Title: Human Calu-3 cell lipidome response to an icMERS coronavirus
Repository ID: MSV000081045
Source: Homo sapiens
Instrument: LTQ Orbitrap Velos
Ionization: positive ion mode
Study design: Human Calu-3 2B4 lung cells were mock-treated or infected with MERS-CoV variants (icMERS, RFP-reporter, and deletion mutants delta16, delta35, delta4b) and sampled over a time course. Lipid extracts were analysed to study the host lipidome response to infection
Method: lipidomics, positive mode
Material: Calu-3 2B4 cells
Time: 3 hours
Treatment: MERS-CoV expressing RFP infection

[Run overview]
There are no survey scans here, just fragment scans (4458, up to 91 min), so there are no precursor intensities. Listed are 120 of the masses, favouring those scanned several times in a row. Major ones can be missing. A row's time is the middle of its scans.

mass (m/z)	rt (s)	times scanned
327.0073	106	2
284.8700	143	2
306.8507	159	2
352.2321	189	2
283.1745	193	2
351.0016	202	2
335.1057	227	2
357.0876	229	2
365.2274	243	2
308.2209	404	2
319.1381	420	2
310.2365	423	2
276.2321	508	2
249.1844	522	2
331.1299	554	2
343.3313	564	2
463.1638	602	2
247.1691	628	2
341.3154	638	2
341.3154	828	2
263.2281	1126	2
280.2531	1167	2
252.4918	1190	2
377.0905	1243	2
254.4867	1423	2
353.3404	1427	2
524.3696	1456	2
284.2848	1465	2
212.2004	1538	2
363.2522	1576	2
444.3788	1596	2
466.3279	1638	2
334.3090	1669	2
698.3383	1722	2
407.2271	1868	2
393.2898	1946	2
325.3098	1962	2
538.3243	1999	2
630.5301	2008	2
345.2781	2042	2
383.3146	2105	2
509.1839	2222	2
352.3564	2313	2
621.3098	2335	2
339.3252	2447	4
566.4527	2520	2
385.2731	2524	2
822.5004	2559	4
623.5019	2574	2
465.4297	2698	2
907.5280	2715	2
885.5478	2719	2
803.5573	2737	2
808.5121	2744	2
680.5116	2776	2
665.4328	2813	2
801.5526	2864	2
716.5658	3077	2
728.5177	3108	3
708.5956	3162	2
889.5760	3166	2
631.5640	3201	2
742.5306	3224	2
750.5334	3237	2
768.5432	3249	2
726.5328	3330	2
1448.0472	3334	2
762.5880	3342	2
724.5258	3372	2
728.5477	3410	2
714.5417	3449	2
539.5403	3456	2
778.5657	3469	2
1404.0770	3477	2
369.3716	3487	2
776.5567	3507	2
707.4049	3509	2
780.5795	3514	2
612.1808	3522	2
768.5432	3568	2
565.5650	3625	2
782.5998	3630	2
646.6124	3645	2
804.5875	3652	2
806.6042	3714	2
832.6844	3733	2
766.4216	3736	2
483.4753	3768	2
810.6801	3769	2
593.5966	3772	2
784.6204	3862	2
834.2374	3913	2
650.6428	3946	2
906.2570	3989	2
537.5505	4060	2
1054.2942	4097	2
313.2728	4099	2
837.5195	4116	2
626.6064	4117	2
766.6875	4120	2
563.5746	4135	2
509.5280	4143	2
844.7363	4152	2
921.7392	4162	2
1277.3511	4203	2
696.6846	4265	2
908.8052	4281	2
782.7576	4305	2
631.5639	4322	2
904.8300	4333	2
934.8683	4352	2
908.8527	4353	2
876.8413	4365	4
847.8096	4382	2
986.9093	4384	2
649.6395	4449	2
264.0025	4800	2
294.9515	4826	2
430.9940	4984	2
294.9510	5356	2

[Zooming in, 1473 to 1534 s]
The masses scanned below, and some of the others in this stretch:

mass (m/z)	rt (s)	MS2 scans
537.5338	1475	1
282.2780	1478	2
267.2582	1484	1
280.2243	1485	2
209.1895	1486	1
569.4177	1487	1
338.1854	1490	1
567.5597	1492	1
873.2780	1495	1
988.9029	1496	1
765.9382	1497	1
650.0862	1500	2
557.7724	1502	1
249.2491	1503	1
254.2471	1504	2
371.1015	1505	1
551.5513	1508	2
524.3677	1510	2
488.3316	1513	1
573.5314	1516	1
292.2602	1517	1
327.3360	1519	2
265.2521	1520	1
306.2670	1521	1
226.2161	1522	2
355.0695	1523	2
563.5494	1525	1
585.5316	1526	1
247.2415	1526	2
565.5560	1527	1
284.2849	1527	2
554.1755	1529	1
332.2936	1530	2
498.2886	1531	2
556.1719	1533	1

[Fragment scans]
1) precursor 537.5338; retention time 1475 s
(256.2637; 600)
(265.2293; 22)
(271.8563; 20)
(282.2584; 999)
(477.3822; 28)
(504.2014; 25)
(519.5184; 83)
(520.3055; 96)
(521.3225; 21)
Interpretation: Tentative composition C34H69N2O2+. A better scan would help confirm this. Some main peaks are unassigned, so the spectrum may be mixed.

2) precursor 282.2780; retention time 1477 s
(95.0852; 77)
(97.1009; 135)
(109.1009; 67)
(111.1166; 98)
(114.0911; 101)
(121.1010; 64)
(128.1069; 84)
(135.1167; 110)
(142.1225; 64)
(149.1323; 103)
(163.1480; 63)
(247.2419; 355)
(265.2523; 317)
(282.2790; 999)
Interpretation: Tentatively the lipid FA 18:1 amide (C18H35NO, [M+H]+). Estimated probability 0.61.
Annotated peaks:
  95.0852 C7H11+ (loss of C11H25NO)
  97.1009 C7H13+ (loss of C11H23NO)
  109.1009 C8H13+ (loss of C10H23NO)
  111.1166 C8H15+ (loss of C10H21NO)
  114.0911 C6H12NO+ (loss of C12H24)
  121.1010 C9H13+
  128.1069 C7H14NO+ (loss of C11H22)
  135.1167 C10H15+
  142.1225 C8H16NO+ (loss of C10H20)
  149.1323 C11H17+
  247.2419 C18H31+ (loss of H2O + NH3)
  265.2523 C18H33O+ (loss of NH3)
  282.2790 precursor

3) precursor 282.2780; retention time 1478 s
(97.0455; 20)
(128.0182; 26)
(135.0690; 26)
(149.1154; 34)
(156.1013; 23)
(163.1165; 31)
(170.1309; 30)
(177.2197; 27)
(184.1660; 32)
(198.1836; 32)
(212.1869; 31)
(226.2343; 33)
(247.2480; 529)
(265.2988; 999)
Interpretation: Composition C18H36NO+; not identified further. A better scan would help confirm this. Some main peaks are unassigned, so the spectrum may be mixed.

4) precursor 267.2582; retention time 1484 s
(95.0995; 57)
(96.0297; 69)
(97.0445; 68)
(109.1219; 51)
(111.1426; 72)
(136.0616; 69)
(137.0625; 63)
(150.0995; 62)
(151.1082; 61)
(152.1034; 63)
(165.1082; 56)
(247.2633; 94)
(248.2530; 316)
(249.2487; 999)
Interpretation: Mass differences fit H2O to 249.2487.

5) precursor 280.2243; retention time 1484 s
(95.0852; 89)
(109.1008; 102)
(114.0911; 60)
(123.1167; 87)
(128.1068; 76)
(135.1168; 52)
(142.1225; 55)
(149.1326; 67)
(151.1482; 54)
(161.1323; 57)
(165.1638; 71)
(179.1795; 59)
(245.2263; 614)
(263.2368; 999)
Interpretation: Small ions: 142.1225 C8H16NO+, 128.1068 C7H14NO+, 114.0911 C6H12NO+.

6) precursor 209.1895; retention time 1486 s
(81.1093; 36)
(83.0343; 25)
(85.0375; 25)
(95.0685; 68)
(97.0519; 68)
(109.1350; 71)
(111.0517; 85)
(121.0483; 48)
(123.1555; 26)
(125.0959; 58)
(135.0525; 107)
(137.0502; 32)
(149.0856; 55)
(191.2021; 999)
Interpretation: Composition C14H25O+; not identified further. A better scan would help confirm this. Some main peaks are unassigned, so the spectrum may be mixed.

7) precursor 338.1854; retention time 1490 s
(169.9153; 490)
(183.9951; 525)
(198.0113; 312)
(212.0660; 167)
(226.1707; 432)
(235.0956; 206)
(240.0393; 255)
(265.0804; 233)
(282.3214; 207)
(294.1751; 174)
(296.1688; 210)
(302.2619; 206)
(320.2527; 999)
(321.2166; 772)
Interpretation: Tentative composition C20H24N3O2+.

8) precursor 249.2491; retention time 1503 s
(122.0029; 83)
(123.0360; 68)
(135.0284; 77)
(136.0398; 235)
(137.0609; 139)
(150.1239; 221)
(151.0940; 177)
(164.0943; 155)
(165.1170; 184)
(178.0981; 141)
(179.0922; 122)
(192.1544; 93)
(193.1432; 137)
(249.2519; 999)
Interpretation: No annotation.

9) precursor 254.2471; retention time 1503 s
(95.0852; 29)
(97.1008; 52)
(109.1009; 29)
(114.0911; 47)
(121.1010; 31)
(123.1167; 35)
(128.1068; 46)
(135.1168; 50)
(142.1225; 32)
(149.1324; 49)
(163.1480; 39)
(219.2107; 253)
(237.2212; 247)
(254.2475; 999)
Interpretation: Tentatively the lipid FA 16:1 amide (C16H31NO, [M+H]+). Estimated probability 0.52.
Annotated peaks:
  95.0852 C7H11+ (loss of C9H21NO)
  97.1008 C7H13+ (loss of C9H19NO)
  109.1009 C8H13+ (loss of C8H19NO)
  114.0911 C6H12NO+ (loss of C10H20)
  121.1010 C9H13+
  123.1167 C9H15+ (loss of C7H17NO)
  128.1068 C7H14NO+ (loss of C9H18)
  135.1168 C10H15+
  142.1225 C8H16NO+ (loss of C8H16)
  219.2107 C16H27+ (loss of H2O + NH3)
  237.2212 C16H29O+ (loss of NH3)
  254.2475 precursor

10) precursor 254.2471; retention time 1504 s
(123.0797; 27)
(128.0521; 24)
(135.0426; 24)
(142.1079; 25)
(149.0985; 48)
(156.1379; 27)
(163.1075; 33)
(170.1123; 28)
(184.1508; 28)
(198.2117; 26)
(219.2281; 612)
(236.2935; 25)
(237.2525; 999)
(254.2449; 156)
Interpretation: Composition C16H32NO+; not identified further. A better scan would help confirm this. Some main peaks are unassigned, so the spectrum may be mixed.

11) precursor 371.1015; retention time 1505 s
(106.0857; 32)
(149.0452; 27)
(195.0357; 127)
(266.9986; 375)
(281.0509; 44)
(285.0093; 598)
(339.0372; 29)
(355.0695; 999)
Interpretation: Likely siloxane background ion. Estimated probability 0.95.

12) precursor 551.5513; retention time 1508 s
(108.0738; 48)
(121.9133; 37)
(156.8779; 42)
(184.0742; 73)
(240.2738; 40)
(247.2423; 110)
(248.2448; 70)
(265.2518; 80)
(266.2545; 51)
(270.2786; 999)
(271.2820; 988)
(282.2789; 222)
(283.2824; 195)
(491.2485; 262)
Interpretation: Tentative composition C35H71N2O2+. Some main peaks are unassigned, so the spectrum may be mixed.

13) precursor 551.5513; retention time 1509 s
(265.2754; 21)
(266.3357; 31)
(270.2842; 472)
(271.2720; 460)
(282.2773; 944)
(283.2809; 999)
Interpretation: Tentative composition C35H71N2O2+. A better scan would help confirm this. Some main peaks are unassigned, so the spectrum may be mixed.

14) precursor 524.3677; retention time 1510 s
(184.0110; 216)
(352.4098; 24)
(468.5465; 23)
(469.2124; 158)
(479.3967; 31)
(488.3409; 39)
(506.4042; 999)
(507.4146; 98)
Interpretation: Composition C26H55NO7P+; not identified further. A better scan would help confirm this. Some main peaks are unassigned, so the spectrum may be mixed.

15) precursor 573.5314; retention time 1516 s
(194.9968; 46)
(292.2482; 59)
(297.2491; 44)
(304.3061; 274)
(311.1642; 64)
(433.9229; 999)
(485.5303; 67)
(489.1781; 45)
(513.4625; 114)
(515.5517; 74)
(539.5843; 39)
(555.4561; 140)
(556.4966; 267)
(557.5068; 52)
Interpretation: Tentative composition C35H70N2NaO2+. This ion alone may not settle the call.

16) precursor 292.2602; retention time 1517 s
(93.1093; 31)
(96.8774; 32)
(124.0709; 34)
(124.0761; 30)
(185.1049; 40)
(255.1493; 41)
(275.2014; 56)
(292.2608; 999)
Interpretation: Tentative composition C17H35NNaO+. This ion alone may not settle the call.

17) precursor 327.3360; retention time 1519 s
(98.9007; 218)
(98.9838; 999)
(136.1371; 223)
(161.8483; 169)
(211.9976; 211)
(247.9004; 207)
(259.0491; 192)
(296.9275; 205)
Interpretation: Tentative composition C20H43N2O+. A better scan would help confirm this.

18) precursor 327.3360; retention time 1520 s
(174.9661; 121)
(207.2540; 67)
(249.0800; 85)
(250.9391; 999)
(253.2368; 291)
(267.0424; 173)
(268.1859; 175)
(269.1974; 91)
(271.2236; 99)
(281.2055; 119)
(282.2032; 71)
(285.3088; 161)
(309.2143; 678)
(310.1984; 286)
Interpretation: Tentative composition C20H43N2O+. A better scan would help confirm this. Some main peaks are unassigned, so the spectrum may be mixed.

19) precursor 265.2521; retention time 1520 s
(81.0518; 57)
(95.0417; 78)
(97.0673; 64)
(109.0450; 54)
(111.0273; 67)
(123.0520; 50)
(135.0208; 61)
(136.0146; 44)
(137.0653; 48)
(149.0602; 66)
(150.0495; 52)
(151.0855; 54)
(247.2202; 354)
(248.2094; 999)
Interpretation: Tentative composition C18H33O+. A better scan would help confirm this.

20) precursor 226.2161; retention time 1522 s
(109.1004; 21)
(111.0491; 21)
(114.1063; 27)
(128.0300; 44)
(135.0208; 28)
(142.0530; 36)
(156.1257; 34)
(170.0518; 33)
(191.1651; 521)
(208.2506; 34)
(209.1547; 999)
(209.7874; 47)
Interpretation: Composition C14H28NO+; not identified further. A better scan would help confirm this. Some main peaks are unassigned, so the spectrum may be mixed.

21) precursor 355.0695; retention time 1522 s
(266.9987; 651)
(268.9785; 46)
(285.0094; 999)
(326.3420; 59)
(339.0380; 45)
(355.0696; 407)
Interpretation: Likely siloxane background ion. Estimated probability 0.95.

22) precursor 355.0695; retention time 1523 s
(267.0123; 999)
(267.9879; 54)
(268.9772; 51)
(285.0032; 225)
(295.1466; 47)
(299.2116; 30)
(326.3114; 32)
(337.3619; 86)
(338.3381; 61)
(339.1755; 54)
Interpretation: Likely siloxane background ion. A better scan would help confirm this. Estimated probability 0.93.

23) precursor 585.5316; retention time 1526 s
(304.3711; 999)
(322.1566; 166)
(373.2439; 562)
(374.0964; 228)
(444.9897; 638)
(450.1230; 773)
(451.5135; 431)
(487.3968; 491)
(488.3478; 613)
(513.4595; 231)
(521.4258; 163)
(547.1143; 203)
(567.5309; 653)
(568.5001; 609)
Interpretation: Composition C36H70N2NaO2+; not identified further. This ion alone may not settle the call. Some main peaks are unassigned, so the spectrum may be mixed.

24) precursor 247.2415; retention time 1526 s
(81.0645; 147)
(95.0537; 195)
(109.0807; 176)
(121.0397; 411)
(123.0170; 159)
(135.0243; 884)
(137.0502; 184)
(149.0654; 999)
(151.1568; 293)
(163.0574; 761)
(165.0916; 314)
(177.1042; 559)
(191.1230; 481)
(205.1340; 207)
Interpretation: Composition C18H31+; not identified further. A better scan would help confirm this. Some main peaks are unassigned, so the spectrum may be mixed.

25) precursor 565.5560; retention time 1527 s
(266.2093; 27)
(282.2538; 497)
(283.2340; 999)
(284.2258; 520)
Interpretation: Tentative composition C36H71N2O2+. The selected precursor is its M+2 isotope peak.

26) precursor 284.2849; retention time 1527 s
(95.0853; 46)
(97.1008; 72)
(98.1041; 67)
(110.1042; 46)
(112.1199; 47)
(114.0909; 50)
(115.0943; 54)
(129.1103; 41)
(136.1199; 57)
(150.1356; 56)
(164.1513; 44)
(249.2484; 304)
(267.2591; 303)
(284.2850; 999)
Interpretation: Mass differences fit NH3 to 267.2591, H2O + NH3 to 249.2484.

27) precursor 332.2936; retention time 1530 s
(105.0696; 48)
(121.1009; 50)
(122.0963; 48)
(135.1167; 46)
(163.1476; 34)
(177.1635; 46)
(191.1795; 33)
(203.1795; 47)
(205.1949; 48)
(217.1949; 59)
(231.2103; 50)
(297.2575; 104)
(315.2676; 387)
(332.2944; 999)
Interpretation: Tentatively the lipid FA 22:4 amide (C22H37NO, [M+H]+). Estimated probability 0.67.
Annotated peaks:
  105.0696 C8H9+
  121.1009 C9H13+
  122.0963 C8H12N+
  135.1167 C10H15+ (loss of C12H23NO)
  163.1476 C12H19+ (loss of C10H19NO)
  177.1635 C13H21+ (loss of C9H17NO)
  191.1795 C14H23+ (loss of C8H15NO)
  203.1795 C15H23+ (loss of C7H15NO)
  205.1949 C15H25+ (loss of C7H13NO)
  217.1949 C16H25+ (loss of C6H13NO)
  231.2103 C17H27+ (loss of C5H11NO)
  297.2575 C22H33+ (loss of H2O + NH3)
  315.2676 C22H35O+ (loss of NH3)
  332.2944 precursor

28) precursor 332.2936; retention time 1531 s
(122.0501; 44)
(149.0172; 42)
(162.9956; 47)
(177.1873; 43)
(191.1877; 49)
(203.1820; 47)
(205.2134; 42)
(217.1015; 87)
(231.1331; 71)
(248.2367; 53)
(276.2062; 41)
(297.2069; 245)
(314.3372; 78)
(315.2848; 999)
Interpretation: Composition C22H38NO+; not identified further. A better scan would help confirm this. Some main peaks are unassigned, so the spectrum may be mixed.

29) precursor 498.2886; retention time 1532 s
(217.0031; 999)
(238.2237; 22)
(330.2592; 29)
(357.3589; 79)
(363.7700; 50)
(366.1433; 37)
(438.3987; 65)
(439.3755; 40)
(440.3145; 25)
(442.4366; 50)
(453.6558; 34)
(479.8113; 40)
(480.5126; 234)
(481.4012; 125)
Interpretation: Tentative composition C26H44NO6S+. A better scan would help confirm this. Estimated probability 0.52.
Annotated peaks:
  217.0031 C7H7NO5S+•

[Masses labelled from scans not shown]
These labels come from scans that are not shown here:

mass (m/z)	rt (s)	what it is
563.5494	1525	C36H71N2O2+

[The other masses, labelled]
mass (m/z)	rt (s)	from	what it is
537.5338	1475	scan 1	tentatively C34H69N2O2+ (the spectrum may be mixed)
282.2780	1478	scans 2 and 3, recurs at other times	tentatively FA 18:1 amide, C18H35NO [M+H]+, usually a lab contaminant (perhaps background, or a peak's tail)
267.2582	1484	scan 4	not assigned
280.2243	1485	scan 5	not assigned
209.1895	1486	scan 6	probably C14H25O+ (the spectrum may be mixed)
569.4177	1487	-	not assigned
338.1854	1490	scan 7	tentatively C20H24N3O2+
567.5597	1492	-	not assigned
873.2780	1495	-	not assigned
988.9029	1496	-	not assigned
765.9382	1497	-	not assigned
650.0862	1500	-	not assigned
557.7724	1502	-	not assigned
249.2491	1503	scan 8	not assigned
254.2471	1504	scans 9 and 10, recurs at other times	tentatively FA 16:1 amide, C16H31NO [M+H]+, usually a lab contaminant (perhaps background, or a peak's tail)
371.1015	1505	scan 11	probably a siloxane background ion
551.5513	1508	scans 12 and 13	tentatively C35H71N2O2+ (the spectrum may be mixed)
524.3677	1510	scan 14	probably C26H55NO7P+ (the spectrum may be mixed)
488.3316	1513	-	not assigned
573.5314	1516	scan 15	tentatively C35H70N2NaO2+
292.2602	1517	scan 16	tentatively C17H35NNaO+
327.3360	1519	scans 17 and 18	tentatively C20H43N2O+
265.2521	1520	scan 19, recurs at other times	tentatively C18H33O+ (perhaps background, or a peak's tail)
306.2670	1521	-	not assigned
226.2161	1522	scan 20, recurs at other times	probably C14H28NO+ (the spectrum may be mixed) (perhaps background, or a peak's tail)
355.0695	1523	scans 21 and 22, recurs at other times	probably a siloxane background ion (perhaps background, or a peak's tail)
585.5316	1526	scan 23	probably C36H70N2NaO2+ (the spectrum may be mixed)
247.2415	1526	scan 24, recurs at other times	probably C18H31+ (the spectrum may be mixed) (perhaps background, or a peak's tail)
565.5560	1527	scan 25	perhaps an isotope peak of C36H71N2O2+
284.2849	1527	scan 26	not assigned
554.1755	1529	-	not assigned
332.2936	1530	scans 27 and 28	tentatively FA 22:4 amide, C22H37NO [M+H]+
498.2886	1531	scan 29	tentatively C26H44NO6S+
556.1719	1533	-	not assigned